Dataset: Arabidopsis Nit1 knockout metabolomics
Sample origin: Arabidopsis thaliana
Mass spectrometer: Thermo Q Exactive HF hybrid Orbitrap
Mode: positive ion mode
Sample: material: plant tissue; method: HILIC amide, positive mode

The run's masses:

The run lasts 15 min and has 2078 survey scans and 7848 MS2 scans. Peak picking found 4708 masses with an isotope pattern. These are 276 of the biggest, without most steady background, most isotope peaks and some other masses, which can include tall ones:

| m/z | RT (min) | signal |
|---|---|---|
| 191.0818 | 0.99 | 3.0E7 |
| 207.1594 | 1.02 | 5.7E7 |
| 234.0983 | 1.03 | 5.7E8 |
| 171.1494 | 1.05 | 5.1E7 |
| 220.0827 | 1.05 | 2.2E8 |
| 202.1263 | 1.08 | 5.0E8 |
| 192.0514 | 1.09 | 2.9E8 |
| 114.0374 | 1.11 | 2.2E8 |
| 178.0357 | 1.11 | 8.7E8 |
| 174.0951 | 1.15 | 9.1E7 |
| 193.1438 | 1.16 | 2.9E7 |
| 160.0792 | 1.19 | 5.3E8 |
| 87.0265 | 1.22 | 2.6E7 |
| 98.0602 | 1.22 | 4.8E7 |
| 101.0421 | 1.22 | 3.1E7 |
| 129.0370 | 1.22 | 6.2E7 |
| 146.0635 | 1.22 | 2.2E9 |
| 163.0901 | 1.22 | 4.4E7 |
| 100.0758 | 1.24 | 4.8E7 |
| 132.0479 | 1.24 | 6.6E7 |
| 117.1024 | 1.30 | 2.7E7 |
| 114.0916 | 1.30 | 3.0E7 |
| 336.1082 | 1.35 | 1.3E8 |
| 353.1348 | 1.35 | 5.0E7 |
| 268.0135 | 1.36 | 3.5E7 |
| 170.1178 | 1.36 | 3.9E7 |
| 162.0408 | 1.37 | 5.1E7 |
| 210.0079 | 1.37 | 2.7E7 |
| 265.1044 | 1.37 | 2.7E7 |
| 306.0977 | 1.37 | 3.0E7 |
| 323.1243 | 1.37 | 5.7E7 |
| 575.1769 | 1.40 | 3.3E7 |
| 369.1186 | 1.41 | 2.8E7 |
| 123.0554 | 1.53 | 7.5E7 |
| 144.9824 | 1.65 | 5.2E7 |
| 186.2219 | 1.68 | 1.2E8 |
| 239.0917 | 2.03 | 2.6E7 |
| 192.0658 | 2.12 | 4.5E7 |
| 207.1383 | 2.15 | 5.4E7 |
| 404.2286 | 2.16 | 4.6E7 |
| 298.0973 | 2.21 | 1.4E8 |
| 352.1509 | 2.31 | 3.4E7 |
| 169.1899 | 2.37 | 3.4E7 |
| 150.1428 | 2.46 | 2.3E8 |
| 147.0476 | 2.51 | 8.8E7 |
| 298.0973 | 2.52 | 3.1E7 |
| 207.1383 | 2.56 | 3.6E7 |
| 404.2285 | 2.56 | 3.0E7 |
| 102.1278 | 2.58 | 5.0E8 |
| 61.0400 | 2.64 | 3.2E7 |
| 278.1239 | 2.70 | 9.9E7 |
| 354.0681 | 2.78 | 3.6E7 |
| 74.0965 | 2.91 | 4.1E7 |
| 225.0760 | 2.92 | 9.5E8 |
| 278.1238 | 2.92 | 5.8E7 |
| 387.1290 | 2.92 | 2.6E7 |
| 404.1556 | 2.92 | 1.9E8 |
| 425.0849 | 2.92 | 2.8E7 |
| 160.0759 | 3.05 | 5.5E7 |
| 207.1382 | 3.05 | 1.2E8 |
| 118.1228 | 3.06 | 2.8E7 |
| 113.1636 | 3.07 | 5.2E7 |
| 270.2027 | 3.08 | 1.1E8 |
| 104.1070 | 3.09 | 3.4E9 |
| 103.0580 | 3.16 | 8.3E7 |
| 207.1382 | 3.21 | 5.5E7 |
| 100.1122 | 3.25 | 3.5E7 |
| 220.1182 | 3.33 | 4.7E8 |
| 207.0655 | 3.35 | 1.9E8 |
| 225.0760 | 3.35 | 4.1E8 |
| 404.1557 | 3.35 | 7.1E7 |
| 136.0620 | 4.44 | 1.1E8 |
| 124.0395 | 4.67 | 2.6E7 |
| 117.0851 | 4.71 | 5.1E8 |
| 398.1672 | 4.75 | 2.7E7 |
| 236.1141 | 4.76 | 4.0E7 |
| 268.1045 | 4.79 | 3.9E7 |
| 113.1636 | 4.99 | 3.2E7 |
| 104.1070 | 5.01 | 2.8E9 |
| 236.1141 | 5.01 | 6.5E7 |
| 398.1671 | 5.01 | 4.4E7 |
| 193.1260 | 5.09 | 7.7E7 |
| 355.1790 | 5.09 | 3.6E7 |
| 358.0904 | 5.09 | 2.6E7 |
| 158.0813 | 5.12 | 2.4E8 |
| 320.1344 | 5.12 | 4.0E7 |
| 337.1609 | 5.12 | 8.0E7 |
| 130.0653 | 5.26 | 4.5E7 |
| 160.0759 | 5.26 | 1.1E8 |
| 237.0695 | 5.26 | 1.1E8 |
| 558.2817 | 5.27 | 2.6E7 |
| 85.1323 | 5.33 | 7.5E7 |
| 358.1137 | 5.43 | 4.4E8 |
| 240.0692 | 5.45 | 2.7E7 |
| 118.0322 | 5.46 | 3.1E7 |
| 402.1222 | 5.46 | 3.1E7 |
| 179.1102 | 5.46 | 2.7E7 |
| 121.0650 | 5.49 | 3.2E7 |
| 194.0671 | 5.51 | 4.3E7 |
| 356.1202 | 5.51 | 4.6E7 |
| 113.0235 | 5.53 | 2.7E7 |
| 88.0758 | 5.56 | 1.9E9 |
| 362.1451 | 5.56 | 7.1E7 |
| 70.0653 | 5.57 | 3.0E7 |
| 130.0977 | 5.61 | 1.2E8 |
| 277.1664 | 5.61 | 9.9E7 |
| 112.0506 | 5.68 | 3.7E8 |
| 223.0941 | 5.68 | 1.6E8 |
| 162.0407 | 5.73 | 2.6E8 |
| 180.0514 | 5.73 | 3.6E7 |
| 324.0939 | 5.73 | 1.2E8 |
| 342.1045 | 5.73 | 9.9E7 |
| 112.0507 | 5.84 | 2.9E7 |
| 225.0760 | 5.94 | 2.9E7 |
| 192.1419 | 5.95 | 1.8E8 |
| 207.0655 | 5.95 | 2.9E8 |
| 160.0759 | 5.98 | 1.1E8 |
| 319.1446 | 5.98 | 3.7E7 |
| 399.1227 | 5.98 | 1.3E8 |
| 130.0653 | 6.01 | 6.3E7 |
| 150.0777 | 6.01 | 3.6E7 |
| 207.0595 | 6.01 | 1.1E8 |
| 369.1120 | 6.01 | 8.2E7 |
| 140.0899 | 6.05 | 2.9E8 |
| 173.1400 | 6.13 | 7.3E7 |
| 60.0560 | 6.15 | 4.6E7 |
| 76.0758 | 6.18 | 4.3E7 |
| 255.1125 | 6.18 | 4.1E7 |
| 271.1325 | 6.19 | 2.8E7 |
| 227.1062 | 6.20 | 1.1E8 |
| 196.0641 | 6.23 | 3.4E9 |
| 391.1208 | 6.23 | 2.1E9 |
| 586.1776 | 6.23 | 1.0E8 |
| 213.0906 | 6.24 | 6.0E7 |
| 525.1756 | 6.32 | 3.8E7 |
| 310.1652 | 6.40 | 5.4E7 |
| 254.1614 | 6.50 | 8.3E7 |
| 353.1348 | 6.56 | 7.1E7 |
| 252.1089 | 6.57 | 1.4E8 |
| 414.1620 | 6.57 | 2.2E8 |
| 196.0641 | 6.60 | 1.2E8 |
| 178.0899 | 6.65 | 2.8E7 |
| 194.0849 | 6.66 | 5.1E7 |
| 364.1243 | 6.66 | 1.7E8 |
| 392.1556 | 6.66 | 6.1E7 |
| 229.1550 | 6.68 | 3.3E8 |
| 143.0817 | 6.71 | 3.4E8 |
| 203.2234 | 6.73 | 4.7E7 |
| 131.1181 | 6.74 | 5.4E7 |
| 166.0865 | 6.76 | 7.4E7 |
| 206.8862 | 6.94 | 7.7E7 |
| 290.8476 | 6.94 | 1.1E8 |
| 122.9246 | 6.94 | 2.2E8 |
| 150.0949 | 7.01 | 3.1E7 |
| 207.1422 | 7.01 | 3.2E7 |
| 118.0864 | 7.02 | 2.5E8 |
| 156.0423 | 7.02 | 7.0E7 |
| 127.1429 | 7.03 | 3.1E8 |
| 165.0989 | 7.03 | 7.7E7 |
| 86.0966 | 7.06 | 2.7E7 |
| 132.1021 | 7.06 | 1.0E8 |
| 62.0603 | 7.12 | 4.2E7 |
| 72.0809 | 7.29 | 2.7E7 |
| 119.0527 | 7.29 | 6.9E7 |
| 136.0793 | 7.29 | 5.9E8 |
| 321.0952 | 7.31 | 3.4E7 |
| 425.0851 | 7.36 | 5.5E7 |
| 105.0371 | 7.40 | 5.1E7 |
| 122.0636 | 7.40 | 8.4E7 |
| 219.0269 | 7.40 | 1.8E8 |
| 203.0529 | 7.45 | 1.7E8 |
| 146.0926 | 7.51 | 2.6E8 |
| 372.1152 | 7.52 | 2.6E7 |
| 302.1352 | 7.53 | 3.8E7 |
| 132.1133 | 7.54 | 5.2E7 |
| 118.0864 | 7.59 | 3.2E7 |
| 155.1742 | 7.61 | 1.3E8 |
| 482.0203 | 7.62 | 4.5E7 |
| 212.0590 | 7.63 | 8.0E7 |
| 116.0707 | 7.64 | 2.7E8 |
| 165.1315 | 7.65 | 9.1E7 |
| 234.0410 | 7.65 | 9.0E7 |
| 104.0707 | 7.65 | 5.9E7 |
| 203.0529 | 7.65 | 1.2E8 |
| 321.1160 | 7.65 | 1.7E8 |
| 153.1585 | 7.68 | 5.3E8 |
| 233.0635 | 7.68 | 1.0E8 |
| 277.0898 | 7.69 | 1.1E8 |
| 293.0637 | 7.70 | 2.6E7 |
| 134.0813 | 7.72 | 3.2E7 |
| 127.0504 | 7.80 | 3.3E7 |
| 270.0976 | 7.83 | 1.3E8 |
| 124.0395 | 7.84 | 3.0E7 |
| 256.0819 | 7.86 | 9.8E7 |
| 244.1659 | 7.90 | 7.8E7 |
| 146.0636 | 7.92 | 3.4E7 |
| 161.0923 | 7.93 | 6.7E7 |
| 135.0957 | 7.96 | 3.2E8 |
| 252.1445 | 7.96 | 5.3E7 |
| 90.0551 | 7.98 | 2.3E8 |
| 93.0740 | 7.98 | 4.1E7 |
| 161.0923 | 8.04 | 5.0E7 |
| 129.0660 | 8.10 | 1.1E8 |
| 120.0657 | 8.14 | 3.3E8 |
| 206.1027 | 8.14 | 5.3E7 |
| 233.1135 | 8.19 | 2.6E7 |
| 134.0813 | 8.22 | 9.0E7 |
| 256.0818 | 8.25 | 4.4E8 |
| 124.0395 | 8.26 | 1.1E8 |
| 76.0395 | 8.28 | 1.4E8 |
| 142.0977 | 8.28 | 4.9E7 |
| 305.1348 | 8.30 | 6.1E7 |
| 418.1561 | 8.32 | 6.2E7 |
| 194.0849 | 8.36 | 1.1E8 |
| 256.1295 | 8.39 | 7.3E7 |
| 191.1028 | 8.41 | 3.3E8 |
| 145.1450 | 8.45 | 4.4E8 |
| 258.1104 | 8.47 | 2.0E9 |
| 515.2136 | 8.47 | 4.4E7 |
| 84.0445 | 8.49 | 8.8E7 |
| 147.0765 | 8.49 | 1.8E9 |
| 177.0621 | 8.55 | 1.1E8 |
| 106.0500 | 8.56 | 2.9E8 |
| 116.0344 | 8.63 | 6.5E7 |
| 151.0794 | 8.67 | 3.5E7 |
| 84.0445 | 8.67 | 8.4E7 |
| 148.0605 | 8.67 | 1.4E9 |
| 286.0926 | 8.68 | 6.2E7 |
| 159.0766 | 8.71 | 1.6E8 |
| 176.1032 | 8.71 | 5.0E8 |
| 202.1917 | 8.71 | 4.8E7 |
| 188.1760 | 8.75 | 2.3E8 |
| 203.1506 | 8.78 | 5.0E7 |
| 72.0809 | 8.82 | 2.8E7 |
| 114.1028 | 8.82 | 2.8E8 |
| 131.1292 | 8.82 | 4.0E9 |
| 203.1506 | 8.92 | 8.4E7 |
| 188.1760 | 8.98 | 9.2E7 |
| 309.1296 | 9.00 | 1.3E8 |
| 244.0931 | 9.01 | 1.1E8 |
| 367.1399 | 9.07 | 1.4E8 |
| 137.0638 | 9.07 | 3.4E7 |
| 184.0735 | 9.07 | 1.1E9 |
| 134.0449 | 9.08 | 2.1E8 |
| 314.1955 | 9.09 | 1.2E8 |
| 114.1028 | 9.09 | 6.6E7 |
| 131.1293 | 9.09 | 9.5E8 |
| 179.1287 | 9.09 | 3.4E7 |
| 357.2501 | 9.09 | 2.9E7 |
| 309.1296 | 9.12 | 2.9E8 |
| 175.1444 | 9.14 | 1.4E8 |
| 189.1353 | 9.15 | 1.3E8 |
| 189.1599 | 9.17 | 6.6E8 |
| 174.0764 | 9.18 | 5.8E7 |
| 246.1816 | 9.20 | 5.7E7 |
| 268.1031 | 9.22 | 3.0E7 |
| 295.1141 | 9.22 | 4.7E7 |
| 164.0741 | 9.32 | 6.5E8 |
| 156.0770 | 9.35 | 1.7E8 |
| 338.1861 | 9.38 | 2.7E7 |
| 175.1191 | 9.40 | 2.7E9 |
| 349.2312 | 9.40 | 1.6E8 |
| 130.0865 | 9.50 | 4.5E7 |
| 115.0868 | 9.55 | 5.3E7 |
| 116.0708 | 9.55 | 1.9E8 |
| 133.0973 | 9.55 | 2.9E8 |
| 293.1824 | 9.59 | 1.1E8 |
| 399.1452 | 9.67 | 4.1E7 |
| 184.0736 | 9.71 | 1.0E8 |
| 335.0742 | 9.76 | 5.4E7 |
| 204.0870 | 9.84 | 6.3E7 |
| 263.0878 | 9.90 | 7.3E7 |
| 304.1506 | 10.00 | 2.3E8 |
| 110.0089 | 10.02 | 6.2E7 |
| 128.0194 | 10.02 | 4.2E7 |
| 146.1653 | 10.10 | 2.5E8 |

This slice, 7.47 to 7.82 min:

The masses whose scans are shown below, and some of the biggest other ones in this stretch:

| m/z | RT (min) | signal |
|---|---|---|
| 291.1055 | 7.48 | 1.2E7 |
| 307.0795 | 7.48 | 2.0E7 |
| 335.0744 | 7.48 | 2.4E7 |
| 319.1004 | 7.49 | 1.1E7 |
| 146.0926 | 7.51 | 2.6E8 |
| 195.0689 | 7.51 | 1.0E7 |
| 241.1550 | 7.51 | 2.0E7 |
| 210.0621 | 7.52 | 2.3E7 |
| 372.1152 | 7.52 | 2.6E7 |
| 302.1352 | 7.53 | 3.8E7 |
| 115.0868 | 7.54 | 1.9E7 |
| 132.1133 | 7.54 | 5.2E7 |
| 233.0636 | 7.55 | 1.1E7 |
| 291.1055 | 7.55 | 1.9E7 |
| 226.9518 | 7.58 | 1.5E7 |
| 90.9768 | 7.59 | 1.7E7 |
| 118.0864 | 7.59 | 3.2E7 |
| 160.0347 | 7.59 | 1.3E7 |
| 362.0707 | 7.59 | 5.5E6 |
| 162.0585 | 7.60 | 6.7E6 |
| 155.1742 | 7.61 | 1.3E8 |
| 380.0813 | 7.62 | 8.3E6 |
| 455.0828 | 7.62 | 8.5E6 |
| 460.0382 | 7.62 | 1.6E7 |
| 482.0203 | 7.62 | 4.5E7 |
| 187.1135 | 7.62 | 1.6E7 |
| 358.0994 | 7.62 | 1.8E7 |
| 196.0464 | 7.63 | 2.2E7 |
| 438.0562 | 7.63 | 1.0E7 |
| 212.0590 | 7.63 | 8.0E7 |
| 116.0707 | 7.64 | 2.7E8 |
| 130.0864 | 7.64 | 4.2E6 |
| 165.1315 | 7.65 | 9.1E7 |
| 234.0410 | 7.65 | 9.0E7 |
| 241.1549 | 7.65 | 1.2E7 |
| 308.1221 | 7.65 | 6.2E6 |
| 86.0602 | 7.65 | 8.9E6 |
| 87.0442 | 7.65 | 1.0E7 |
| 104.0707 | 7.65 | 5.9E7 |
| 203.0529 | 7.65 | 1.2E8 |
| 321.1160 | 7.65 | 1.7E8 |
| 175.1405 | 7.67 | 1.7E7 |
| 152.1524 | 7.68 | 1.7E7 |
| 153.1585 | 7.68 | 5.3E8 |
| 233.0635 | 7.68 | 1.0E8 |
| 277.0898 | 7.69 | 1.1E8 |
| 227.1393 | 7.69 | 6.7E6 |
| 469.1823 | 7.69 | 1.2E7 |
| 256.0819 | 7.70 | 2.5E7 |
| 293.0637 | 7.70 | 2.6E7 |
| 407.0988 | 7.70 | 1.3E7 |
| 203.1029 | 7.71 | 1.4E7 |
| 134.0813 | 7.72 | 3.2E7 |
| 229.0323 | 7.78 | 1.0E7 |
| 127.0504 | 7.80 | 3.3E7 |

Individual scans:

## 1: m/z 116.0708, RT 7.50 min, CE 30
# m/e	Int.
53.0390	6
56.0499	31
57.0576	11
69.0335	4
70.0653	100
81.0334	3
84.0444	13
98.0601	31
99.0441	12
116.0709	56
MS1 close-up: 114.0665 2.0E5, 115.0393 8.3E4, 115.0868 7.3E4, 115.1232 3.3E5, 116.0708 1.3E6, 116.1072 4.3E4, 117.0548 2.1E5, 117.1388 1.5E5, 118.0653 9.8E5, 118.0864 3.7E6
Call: Composition C5H10NO2+; not identified further. May be an in-source fragment.
Peak formulas, by exact mass:
- m/z 116.0709 precursor
- m/z 99.0441 C5H7O2+ (loss of NH3)
- m/z 98.0601 C5H8NO+ (loss of H2O)
- m/z 84.0444 C4H6NO+ (loss of CH4O)
- m/z 70.0653 C4H8N+ (loss of CH2O2)
- m/z 69.0335 C4H5O+ (loss of CH5NO)
- m/z 56.0499 C3H6N+ (loss of C2H4O2)
- m/z 53.0390 C4H5+ (loss of CH5NO2)

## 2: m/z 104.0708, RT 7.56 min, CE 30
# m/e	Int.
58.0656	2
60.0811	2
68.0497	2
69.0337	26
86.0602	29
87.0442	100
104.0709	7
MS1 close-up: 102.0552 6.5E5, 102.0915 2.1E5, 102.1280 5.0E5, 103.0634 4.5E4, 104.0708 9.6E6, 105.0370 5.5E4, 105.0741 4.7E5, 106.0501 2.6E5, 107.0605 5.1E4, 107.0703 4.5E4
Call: Composition C4H10NO2+; not identified further.
Peak formulas, by exact mass:
- m/z 104.0709 precursor
- m/z 87.0442 C4H7O2+ (loss of NH3)
- m/z 86.0602 C4H8NO+ (loss of H2O)
- m/z 69.0337 C4H5O+ (loss of H2O + NH3)

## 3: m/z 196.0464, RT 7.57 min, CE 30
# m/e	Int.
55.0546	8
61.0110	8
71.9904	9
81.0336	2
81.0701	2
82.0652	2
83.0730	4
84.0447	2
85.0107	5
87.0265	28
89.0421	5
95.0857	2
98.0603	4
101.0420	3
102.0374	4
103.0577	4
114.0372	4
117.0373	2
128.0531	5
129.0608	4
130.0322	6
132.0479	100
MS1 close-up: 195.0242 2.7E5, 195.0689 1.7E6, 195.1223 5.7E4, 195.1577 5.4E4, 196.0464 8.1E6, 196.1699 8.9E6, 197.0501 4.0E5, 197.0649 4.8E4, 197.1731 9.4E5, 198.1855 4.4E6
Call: C6H14NO2S2+; most likely C6H13NO2S2 as [M+H]+. No structure assigned.
Peak formulas, by exact mass:
- m/z 132.0479 C5H10NOS+ (loss of CH4OS)
- m/z 130.0322 C5H8NOS+
- m/z 128.0531 C6H10NS+
- m/z 103.0577 C5H11S+ (loss of CH3NO2S)
- m/z 102.0374 C4H8NS+ (loss of C2H6O2S)
- m/z 89.0421 C4H9S+
- m/z 87.0265 C4H7S+
- m/z 85.0107 C4H5S+
- m/z 71.9904 C2H2NS+
- m/z 61.0110 C2H5S+
- m/z 55.0546 C4H7+

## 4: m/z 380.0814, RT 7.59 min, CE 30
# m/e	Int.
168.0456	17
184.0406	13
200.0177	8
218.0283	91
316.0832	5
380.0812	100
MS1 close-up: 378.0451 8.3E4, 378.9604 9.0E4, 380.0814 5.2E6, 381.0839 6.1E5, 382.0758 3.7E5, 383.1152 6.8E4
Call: C12H23NNaO7S2+; most likely C12H23NO7S2 as [M+Na]+. No structure assigned. Likely class: Organooxygen compounds.
Ranked candidates for C12H23NO7S2 [M+Na]+:
- CS(=O)CCCCC(=NO)SC1OC(CO)C(O)C(O)C1O (47%)
- other (53%)
Peak formulas, by exact mass:
- m/z 380.0812 precursor
- m/z 316.0832 C11H19NNaO6S+ (loss of CH4OS)
- m/z 218.0283 C6H13NNaO2S2+
- m/z 200.0177 C6H11NNaOS2+
- m/z 184.0406 C6H11NNaO2S+

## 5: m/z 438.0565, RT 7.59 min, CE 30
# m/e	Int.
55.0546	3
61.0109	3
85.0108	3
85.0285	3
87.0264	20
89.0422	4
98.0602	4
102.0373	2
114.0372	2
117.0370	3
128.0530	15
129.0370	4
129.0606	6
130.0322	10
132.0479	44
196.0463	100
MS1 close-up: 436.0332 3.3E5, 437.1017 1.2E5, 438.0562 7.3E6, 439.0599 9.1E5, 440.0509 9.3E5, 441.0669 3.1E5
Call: [M+H]+, C12H23NO10S3, OS(=O)(=O)ON=C(CCCCS(C)=O)SC1OC(CO)C(O)C(O)C1O, Glucoraphanin [level 2] A positional isomer or stereoisomer could give the same spectrum. (Organooxygen compounds).
Peak formulas, by exact mass:
- m/z 132.0479 C5H10NOS+
- m/z 130.0322 C5H8NOS+
- m/z 129.0370 C6H9OS+
- m/z 128.0530 C6H10NS+
- m/z 117.0370 C5H9OS+
- m/z 114.0372 C5H8NS+
- m/z 102.0373 C4H8NS+
- m/z 98.0602 C5H8NO+
- m/z 89.0422 C4H9S+
- m/z 87.0264 C4H7S+
- m/z 85.0285 C4H5O2+
- m/z 85.0108 C4H5S+
- m/z 61.0109 C2H5S+
- m/z 55.0546 C4H7+

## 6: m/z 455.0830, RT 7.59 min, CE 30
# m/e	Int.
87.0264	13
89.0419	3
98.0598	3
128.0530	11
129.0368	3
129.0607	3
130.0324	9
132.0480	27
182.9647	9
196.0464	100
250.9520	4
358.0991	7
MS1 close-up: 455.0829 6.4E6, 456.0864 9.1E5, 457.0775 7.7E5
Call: Appears at about the same time as scan 5, and together they fit one molecule, C12H23NO10S3, as [M+H]+ there and [M+NH4]+ here. Level 2: Glucoraphanin | C12H23NO10S3 | [M+NH4]+ | CS(=O)CCCCC(=NOS(=O)(=O)O)SC1OC(CO)C(O)C(O)C1O No standard was run, so an isomer is possible. Compound class: Organooxygen compounds.
Peak formulas, by exact mass:
- m/z 358.0991 C12H24NO7S2+ (piece *ON=C(CCCCS(C)=O)SC1OC(CO)C(O)C(O)C1O)
- m/z 132.0480 C5H10NOS+
- m/z 130.0324 C5H8NOS+
- m/z 129.0368 C6H9OS+
- m/z 128.0530 C6H10NS+
- m/z 98.0598 C5H8NO+
- m/z 89.0419 C4H9S+
- m/z 87.0264 C4H7S+

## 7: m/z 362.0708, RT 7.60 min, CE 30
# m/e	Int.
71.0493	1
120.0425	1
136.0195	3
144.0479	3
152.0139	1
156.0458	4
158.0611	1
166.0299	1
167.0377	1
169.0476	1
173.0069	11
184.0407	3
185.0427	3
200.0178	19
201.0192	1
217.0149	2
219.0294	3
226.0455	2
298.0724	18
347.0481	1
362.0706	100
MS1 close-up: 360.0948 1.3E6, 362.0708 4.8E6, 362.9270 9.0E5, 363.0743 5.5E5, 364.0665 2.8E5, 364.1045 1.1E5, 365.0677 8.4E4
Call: C12H21NNaO6S2+; most likely C12H21NO6S2 as [M+Na]+. No structure assigned. Likely class: Organooxygen compounds.
Ranked candidates for C12H21NO6S2 [M+Na]+:
- C[S+]([O-])C=CCCC(=N)SC1OC(CO)C(O)C(O)C1O (in silico) (16%)
- CSC=CCCC(=NO)SC1OC(CO)C(O)C(O)C1O (7%)
- other (77%)
Peak formulas, by exact mass:
- m/z 362.0706 precursor
- m/z 298.0724 C11H17NNaO5S+ (loss of CH4OS)
- m/z 219.0294 C6H12NaO5S+
- m/z 217.0149 C6H10NaO5S+
- m/z 200.0178 C6H11NNaOS2+
- m/z 184.0407 C6H11NNaO2S+
- m/z 169.0476 C6H10NaO4+
- m/z 167.0377 C5H11O4S+
- m/z 156.0458 C5H11NNaOS+
- m/z 144.0479 C6H10NOS+
- m/z 136.0195 C5H7NNaS+
- m/z 120.0425 C5H7NNaO+
- m/z 71.0493 C4H7O+

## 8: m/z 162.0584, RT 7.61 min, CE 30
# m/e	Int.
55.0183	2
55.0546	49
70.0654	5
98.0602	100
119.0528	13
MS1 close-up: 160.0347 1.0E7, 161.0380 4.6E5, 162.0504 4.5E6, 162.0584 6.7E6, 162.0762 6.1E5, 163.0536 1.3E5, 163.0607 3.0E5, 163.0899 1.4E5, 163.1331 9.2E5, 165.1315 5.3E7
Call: Composition C6H12NO2S+; not identified further.
Peak formulas, by exact mass:
- m/z 119.0528 C5H11OS+ (loss of HNCO)
- m/z 98.0602 C5H8NO+ (loss of CH4OS)
- m/z 70.0654 C4H8N+ (loss of C2H4O2S)
- m/z 55.0546 C4H7+

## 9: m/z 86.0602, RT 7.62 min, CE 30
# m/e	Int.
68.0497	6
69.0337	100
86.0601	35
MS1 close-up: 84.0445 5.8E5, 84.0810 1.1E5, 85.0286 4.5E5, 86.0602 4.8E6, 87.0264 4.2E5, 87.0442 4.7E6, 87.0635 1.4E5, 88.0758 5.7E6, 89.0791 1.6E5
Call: Appears at about the same time as scan 2, and the two masses fit one molecule, C4H9NO2, as [M+H]+ there and [M+H-H2O]+ here. So this ion is probably C4H8NO+.
Peak formulas, by exact mass:
- m/z 86.0601 precursor
- m/z 69.0337 C4H5O+ (loss of NH3)
- m/z 68.0497 C4H6N+ (loss of H2O)

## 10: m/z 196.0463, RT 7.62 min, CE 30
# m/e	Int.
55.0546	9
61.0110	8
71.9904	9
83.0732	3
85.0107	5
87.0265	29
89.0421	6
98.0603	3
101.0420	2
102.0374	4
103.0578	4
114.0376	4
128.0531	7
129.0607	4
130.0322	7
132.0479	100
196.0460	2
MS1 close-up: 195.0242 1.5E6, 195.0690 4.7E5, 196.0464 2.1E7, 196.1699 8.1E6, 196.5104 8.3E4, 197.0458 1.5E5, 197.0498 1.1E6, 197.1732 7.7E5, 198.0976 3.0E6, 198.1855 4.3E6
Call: Composition C6H14NO2S2+; not identified further.
Peak formulas, by exact mass:
- m/z 196.0460 precursor
- m/z 132.0479 C5H10NOS+ (loss of CH4OS)
- m/z 130.0322 C5H8NOS+
- m/z 128.0531 C6H10NS+
- m/z 103.0578 C5H11S+ (loss of CH3NO2S)
- m/z 102.0374 C4H8NS+ (loss of C2H6O2S)
- m/z 89.0421 C4H9S+
- m/z 87.0265 C4H7S+
- m/z 85.0107 C4H5S+
- m/z 71.9904 C2H2NS+
- m/z 61.0110 C2H5S+
- m/z 55.0546 C4H7+

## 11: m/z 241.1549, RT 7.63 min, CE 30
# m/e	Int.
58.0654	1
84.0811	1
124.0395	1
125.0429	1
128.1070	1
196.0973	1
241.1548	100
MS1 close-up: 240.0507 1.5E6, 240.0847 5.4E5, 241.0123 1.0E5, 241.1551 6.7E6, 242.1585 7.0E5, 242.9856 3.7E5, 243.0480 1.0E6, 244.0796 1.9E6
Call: Tentative composition C12H21N2O3+.
Peak formulas, by exact mass:
- m/z 241.1548 precursor
- m/z 196.0973 C10H14NO3+ (loss of C2H7N)
- m/z 128.1070 C7H14NO+
- m/z 124.0395 C6H6NO2+
- m/z 84.0811 C5H10N+
- m/z 58.0654 C3H8N+

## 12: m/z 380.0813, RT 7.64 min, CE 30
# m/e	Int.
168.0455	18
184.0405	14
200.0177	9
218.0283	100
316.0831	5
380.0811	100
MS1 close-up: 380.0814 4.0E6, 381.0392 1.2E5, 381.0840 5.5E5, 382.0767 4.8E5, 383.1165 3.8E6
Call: C12H23NNaO7S2+; most likely C12H23NO7S2 as [M+Na]+. No structure assigned. Likely class: Organooxygen compounds.
Ranked candidates for C12H23NO7S2 [M+Na]+:
- CS(=O)CCCCC(=NO)SC1OC(CO)C(O)C(O)C1O (47%)
- other (53%)
Peak formulas, by exact mass:
- m/z 380.0811 precursor
- m/z 316.0831 C11H19NNaO6S+ (loss of CH4OS)
- m/z 218.0283 C6H13NNaO2S2+
- m/z 200.0177 C6H11NNaOS2+

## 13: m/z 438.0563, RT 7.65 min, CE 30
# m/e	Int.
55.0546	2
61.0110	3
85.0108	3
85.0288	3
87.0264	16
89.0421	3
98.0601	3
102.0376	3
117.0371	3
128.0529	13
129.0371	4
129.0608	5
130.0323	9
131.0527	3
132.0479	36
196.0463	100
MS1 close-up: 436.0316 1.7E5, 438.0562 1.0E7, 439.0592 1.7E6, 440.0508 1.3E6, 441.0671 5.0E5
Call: Level 2: Glucoraphanin | C12H23NO10S3 | [M+H]+ | O1C(CO)C(O)C(O)C(O)C1SC(CCCCS(C)=O)=NOS(=O)(=O)O. Class: Organic oxygen compounds > Organooxygen compounds.
Peak formulas, by exact mass:
- m/z 132.0479 C5H10NOS+
- m/z 131.0527 C6H11OS+
- m/z 130.0323 C5H8NOS+
- m/z 129.0371 C6H9OS+
- m/z 128.0529 C6H10NS+
- m/z 117.0371 C5H9OS+
- m/z 102.0376 C4H8NS+
- m/z 98.0601 C5H8NO+
- m/z 89.0421 C4H9S+
- m/z 87.0264 C4H7S+
- m/z 85.0288 C4H5O2+
- m/z 85.0108 C4H5S+
- m/z 61.0110 C2H5S+
- m/z 55.0546 C4H7+

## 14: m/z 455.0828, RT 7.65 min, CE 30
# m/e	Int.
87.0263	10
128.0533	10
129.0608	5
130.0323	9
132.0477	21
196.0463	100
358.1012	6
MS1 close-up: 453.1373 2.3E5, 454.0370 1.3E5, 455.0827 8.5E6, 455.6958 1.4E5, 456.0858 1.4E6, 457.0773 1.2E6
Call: Elutes with scan 5, and together they fit one molecule, C12H23NO10S3, as [M+H]+ there and [M+NH4]+ here. Neutral formula C12H23NO10S3 ([M+NH4]+); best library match Glucoraphanin, SMILES CS(=O)CCCCC(=NOS(=O)(=O)O)SC1OC(CO)C(O)C(O)C1O.
Peak formulas, by exact mass:
- m/z 132.0477 C5H10NOS+
- m/z 130.0323 C5H8NOS+
- m/z 128.0533 C6H10NS+
- m/z 87.0263 C4H7S+

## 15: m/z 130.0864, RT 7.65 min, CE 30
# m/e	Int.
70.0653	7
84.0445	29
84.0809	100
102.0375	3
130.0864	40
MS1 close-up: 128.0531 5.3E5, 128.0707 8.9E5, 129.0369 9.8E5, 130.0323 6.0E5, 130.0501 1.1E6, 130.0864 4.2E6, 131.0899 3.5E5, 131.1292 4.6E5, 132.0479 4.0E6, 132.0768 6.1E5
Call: C6H12NO2+; most likely C6H11NO2 as [M+H]+. No structure assigned.
Ranked candidates for C6H11NO2 [M+H]+:
- Pipecolic acid, O=C(O)C1CCCCN1 (35%)
- other (65%)
Peak formulas, by exact mass:
- m/z 130.0864 precursor
- m/z 84.0809 C5H10N+ (loss of CH2O2)
- m/z 84.0445 C4H6NO+ (loss of C2H6O)
- m/z 70.0653 C4H8N+ (loss of C2H4O2)

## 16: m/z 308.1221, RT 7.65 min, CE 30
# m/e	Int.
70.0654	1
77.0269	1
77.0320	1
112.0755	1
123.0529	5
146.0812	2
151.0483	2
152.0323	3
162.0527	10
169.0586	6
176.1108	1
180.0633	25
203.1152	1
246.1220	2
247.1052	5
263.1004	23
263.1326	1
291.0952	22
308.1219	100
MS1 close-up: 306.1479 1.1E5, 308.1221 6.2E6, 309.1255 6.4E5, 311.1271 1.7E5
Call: C12H19N3NaO5+; most likely C12H19N3O5 as [M+Na]+. No structure assigned. Likely class: Carboxylic acids and derivatives.
Ranked candidates for C12H19N3O5 [M+Na]+:
- CC(=O)N1CCCC1C(=O)NC(CCC(N)=O)C(=O)O (in silico) (20%)
- other (80%)
Peak formulas, by exact mass:
- m/z 308.1219 precursor
- m/z 291.0952 C12H16N2NaO5+ (loss of NH3)
- m/z 263.1004 C11H16N2NaO4+ (loss of CH3NO)
- m/z 247.1052 C11H16N2NaO3+ (loss of CH3NO2)
- m/z 246.1220 C11H17N3NaO2+ (loss of CH2O3)
- m/z 180.0633 C7H11NNaO3+
- m/z 169.0586 C5H10N2NaO3+
- m/z 162.0527 C7H9NNaO2+
- m/z 152.0323 C5H7NNaO3+
- m/z 151.0483 C5H8N2NaO2+
- m/z 146.0812 C6H12NO3+
- m/z 123.0529 C4H8N2NaO+
- m/z 112.0755 C6H10NO+

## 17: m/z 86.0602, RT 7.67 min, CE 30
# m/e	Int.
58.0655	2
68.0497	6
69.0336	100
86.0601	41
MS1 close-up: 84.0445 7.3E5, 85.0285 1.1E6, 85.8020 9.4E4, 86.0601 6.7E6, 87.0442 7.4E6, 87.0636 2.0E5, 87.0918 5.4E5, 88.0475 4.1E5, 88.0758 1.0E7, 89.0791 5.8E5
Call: Elutes with scan 2, and together they fit one molecule, C4H9NO2, as [M+H]+ there and [M+H-H2O]+ here. That would make the ion C4H8NO+.
Peak formulas, by exact mass:
- m/z 86.0601 precursor
- m/z 69.0336 C4H5O+ (loss of NH3)
- m/z 68.0497 C4H6N+ (loss of H2O)

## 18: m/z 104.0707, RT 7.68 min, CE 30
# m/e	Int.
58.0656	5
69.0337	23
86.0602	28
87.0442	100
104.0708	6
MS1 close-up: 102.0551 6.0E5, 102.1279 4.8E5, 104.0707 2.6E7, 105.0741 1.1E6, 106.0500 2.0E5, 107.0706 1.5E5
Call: Composition C4H10NO2+; not identified further. May be an in-source fragment.
Peak formulas, by exact mass:
- m/z 104.0708 precursor
- m/z 87.0442 C4H7O2+ (loss of NH3)
- m/z 86.0602 C4H8NO+ (loss of H2O)
- m/z 69.0337 C4H5O+ (loss of H2O + NH3)
- m/z 58.0656 C3H8N+ (loss of CH2O2)

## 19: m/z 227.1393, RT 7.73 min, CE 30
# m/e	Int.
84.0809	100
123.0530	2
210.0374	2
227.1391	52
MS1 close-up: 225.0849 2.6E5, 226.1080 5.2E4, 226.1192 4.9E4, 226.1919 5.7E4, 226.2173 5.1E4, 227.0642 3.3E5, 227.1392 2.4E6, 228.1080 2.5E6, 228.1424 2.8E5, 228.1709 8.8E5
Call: C11H19N2O3+; most likely C11H18N2O3 as [M+H]+. No structure assigned.
Ranked candidates for C11H18N2O3 [M+H]+:
- 1-(2-pyrrolidin-1-ylacetyl)pyrrolidine-2-carboxylic acid, O=C(O)C1CCCN1C(=O)CN1CCCC1 (8%)
- 1-(piperidine-2-carbonyl)pyrrolidine-2-carboxylic acid, O=C(O)C1CCCN1C(=O)C1CCCCN1 (4%)
- CN1CCCC1C(=O)N1CCCC1C(=O)O (in silico) (3%)
- other (85%)
Peak formulas, by exact mass:
- m/z 227.1391 precursor
- m/z 84.0809 C5H10N+

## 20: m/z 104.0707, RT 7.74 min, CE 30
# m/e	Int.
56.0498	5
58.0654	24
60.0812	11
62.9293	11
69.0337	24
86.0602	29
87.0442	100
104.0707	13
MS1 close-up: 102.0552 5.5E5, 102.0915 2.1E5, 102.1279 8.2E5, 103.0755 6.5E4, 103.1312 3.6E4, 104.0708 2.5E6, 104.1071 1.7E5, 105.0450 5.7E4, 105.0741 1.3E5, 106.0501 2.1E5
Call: Composition C4H10NO2+; not identified further. May be an in-source fragment.
Peak formulas, by exact mass:
- m/z 104.0707 precursor
- m/z 87.0442 C4H7O2+ (loss of NH3)
- m/z 86.0602 C4H8NO+ (loss of H2O)
- m/z 69.0337 C4H5O+ (loss of H2O + NH3)
- m/z 60.0812 C3H10N+ (loss of CO2)
- m/z 58.0654 C3H8N+ (loss of CH2O2)
- m/z 56.0498 C3H6N+ (loss of CH4O2)

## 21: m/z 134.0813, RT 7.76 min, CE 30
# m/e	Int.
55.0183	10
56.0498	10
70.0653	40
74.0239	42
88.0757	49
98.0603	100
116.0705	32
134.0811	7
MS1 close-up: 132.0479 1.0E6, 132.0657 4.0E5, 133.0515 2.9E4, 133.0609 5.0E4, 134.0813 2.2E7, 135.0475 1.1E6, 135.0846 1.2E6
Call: C5H12NO3+; most likely C5H11NO3 as [M+H]+. No structure assigned.
Ranked candidates for C5H11NO3 [M+H]+:
- 2-amino-4-hydroxypentanoic acid, CC(O)CC(N)C(=O)O (48%)
- CCC(O)C(N)C(=O)O (5%)
- other (47%)
Peak formulas, by exact mass:
- m/z 134.0811 precursor
- m/z 116.0705 C5H10NO2+ (loss of H2O)
- m/z 98.0603 C5H8NO+ (loss of 2 H2O)
- m/z 88.0757 C4H10NO+ (loss of CH2O2)
- m/z 74.0239 C2H4NO2+ (loss of C3H8O)
- m/z 70.0653 C4H8N+ (loss of CH2O2 + H2O)
- m/z 56.0498 C3H6N+ (loss of C2H6O3)
- m/z 55.0183 C3H3O+

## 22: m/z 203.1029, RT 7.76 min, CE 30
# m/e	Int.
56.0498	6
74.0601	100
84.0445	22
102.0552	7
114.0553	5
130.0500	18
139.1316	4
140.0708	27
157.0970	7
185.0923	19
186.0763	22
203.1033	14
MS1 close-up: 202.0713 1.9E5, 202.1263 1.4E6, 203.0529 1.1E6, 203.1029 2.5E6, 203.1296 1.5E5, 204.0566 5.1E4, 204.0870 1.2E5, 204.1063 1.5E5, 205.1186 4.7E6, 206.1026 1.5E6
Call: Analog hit: Glutamylglycine | NC(CCC(=O)NCC(=O)O)C(=O)O | [M+H]+ | delta -1.9793 | +CH2 -O. Likely C8H14N2O4, observed as [M+H]+. Treat the relationship as a lead only.
Peak formulas, by exact mass:
- m/z 203.1033 precursor
- m/z 186.0763 C8H12NO4+ (loss of NH3)
- m/z 157.0970 C7H13N2O2+ (loss of CH2O2)
- m/z 140.0708 C7H10NO2+ (loss of CH5NO2)
- m/z 130.0500 C5H8NO3+ (loss of C3H7NO)
- m/z 114.0553 C5H8NO2+ (loss of C3H7NO2)
- m/z 102.0552 C4H8NO2+
- m/z 84.0445 C4H6NO+
- m/z 74.0601 C3H8NO+
- m/z 56.0498 C3H6N+

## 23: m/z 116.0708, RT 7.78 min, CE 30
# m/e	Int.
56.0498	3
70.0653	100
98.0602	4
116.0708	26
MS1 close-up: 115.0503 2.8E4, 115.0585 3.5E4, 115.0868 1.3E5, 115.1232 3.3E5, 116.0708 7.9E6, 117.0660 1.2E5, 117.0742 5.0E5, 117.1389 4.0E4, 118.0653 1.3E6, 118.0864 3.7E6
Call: Composition C5H10NO2+; not identified further. Likely class: Carboxylic acids and derivatives. May be an in-source fragment.
Peak formulas, by exact mass:
- m/z 116.0708 precursor
- m/z 70.0653 C4H8N+ (loss of CH2O2)

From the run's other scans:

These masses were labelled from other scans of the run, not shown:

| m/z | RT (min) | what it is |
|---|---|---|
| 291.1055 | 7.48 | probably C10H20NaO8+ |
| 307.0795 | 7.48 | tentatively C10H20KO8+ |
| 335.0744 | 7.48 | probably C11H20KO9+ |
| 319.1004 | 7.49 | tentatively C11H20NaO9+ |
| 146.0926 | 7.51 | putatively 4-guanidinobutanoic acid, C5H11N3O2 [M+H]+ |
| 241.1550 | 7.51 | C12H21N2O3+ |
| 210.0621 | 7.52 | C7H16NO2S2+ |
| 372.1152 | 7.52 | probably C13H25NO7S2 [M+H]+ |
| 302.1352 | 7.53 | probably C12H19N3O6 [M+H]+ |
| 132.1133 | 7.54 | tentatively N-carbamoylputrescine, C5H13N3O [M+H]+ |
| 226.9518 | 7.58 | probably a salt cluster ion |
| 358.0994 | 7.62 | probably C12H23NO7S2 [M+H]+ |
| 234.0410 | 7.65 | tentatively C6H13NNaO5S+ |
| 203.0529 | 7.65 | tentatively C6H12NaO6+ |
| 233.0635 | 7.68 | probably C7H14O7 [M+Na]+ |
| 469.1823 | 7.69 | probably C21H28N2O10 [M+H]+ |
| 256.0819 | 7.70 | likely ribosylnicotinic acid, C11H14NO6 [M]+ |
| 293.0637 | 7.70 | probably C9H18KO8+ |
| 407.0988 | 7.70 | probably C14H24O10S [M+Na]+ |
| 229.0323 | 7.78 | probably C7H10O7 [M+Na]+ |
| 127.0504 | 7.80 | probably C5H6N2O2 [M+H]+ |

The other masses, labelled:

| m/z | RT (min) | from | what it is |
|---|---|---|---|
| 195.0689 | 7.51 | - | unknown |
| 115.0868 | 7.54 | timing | probably [M+H-NH3]+ of the molecule that gives 132.1133 (tentatively N-carbamoylputrescine) |
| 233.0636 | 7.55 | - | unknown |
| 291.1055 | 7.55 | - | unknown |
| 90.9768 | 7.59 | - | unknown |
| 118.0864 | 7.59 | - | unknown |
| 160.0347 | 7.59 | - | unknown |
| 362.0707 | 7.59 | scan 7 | probably C12H21NO6S2 [M+Na]+ |
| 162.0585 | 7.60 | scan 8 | C6H12NO2S+ |
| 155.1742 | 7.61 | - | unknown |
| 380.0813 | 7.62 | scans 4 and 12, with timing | probably [M+Na]+ of the molecule that gives 358.0994 (C12H23NO7S2) |
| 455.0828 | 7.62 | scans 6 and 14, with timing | probably [M+NH4]+ of the molecule that gives 438.0562 (putatively Glucoraphanin) |
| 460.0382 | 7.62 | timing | probably [M+Na]+ of the molecule that gives 438.0562 (putatively Glucoraphanin) |
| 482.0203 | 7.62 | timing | probably [M+2Na-H]+ of the molecule that gives 438.0562 (putatively Glucoraphanin) |
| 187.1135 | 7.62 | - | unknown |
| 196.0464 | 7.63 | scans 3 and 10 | probably C6H13NO2S2 [M+H]+ |
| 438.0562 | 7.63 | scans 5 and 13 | putatively Glucoraphanin, C12H23NO10S3 [M+H]+ |
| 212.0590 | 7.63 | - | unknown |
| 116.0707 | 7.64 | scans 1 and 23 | C5H10NO2+ |
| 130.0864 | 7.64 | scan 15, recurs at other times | probably C6H11NO2 [M+H]+ (perhaps background, or a peak's tail) |
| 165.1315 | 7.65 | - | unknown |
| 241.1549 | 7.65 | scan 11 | tentatively C12H21N2O3+ |
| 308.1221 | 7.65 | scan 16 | probably C12H19N3O5 [M+Na]+ |
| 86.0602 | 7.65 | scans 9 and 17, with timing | probably [M+H-H2O]+ of the molecule that gives 104.0707 (C4H9NO2) |
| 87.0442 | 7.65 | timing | probably [M+H-NH3]+ of the molecule that gives 104.0707 (C4H9NO2) |
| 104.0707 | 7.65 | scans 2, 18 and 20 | C4H10NO2+, which with 86.0602 and 87.0442 fits [M+H]+ of C4H9NO2 |
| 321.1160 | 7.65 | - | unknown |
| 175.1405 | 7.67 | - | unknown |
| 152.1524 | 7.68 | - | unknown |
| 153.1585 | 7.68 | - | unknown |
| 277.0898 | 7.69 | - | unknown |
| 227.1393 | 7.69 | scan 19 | probably C11H18N2O3 [M+H]+ |
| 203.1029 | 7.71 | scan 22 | probably C8H14N2O4 [M+H]+ |
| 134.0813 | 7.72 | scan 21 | probably C5H11NO3 [M+H]+ |

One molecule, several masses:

- At 7.54 min, 2 masses probably come from one molecule, tentatively N-carbamoylputrescine (C5H13N3O): 132.1133 [M+H]+ and 115.0868 [M+H-NH3]+.
- At 7.62 min, 2 masses probably come from one molecule, C12H23NO7S2: 358.0994 [M+H]+ and 380.0813 [M+Na]+.
- At 7.63 min, 4 masses probably come from one molecule, putatively Glucoraphanin (C12H23NO10S3): 438.0562 [M+H]+, 460.0382 [M+Na]+, 455.0828 [M+NH4]+ and 482.0203 [M+2Na-H]+.
- At 7.65 min, 3 masses probably come from one molecule, C4H9NO2: 104.0707 [M+H]+, 86.0602 [M+H-H2O]+ and 87.0442 [M+H-NH3]+.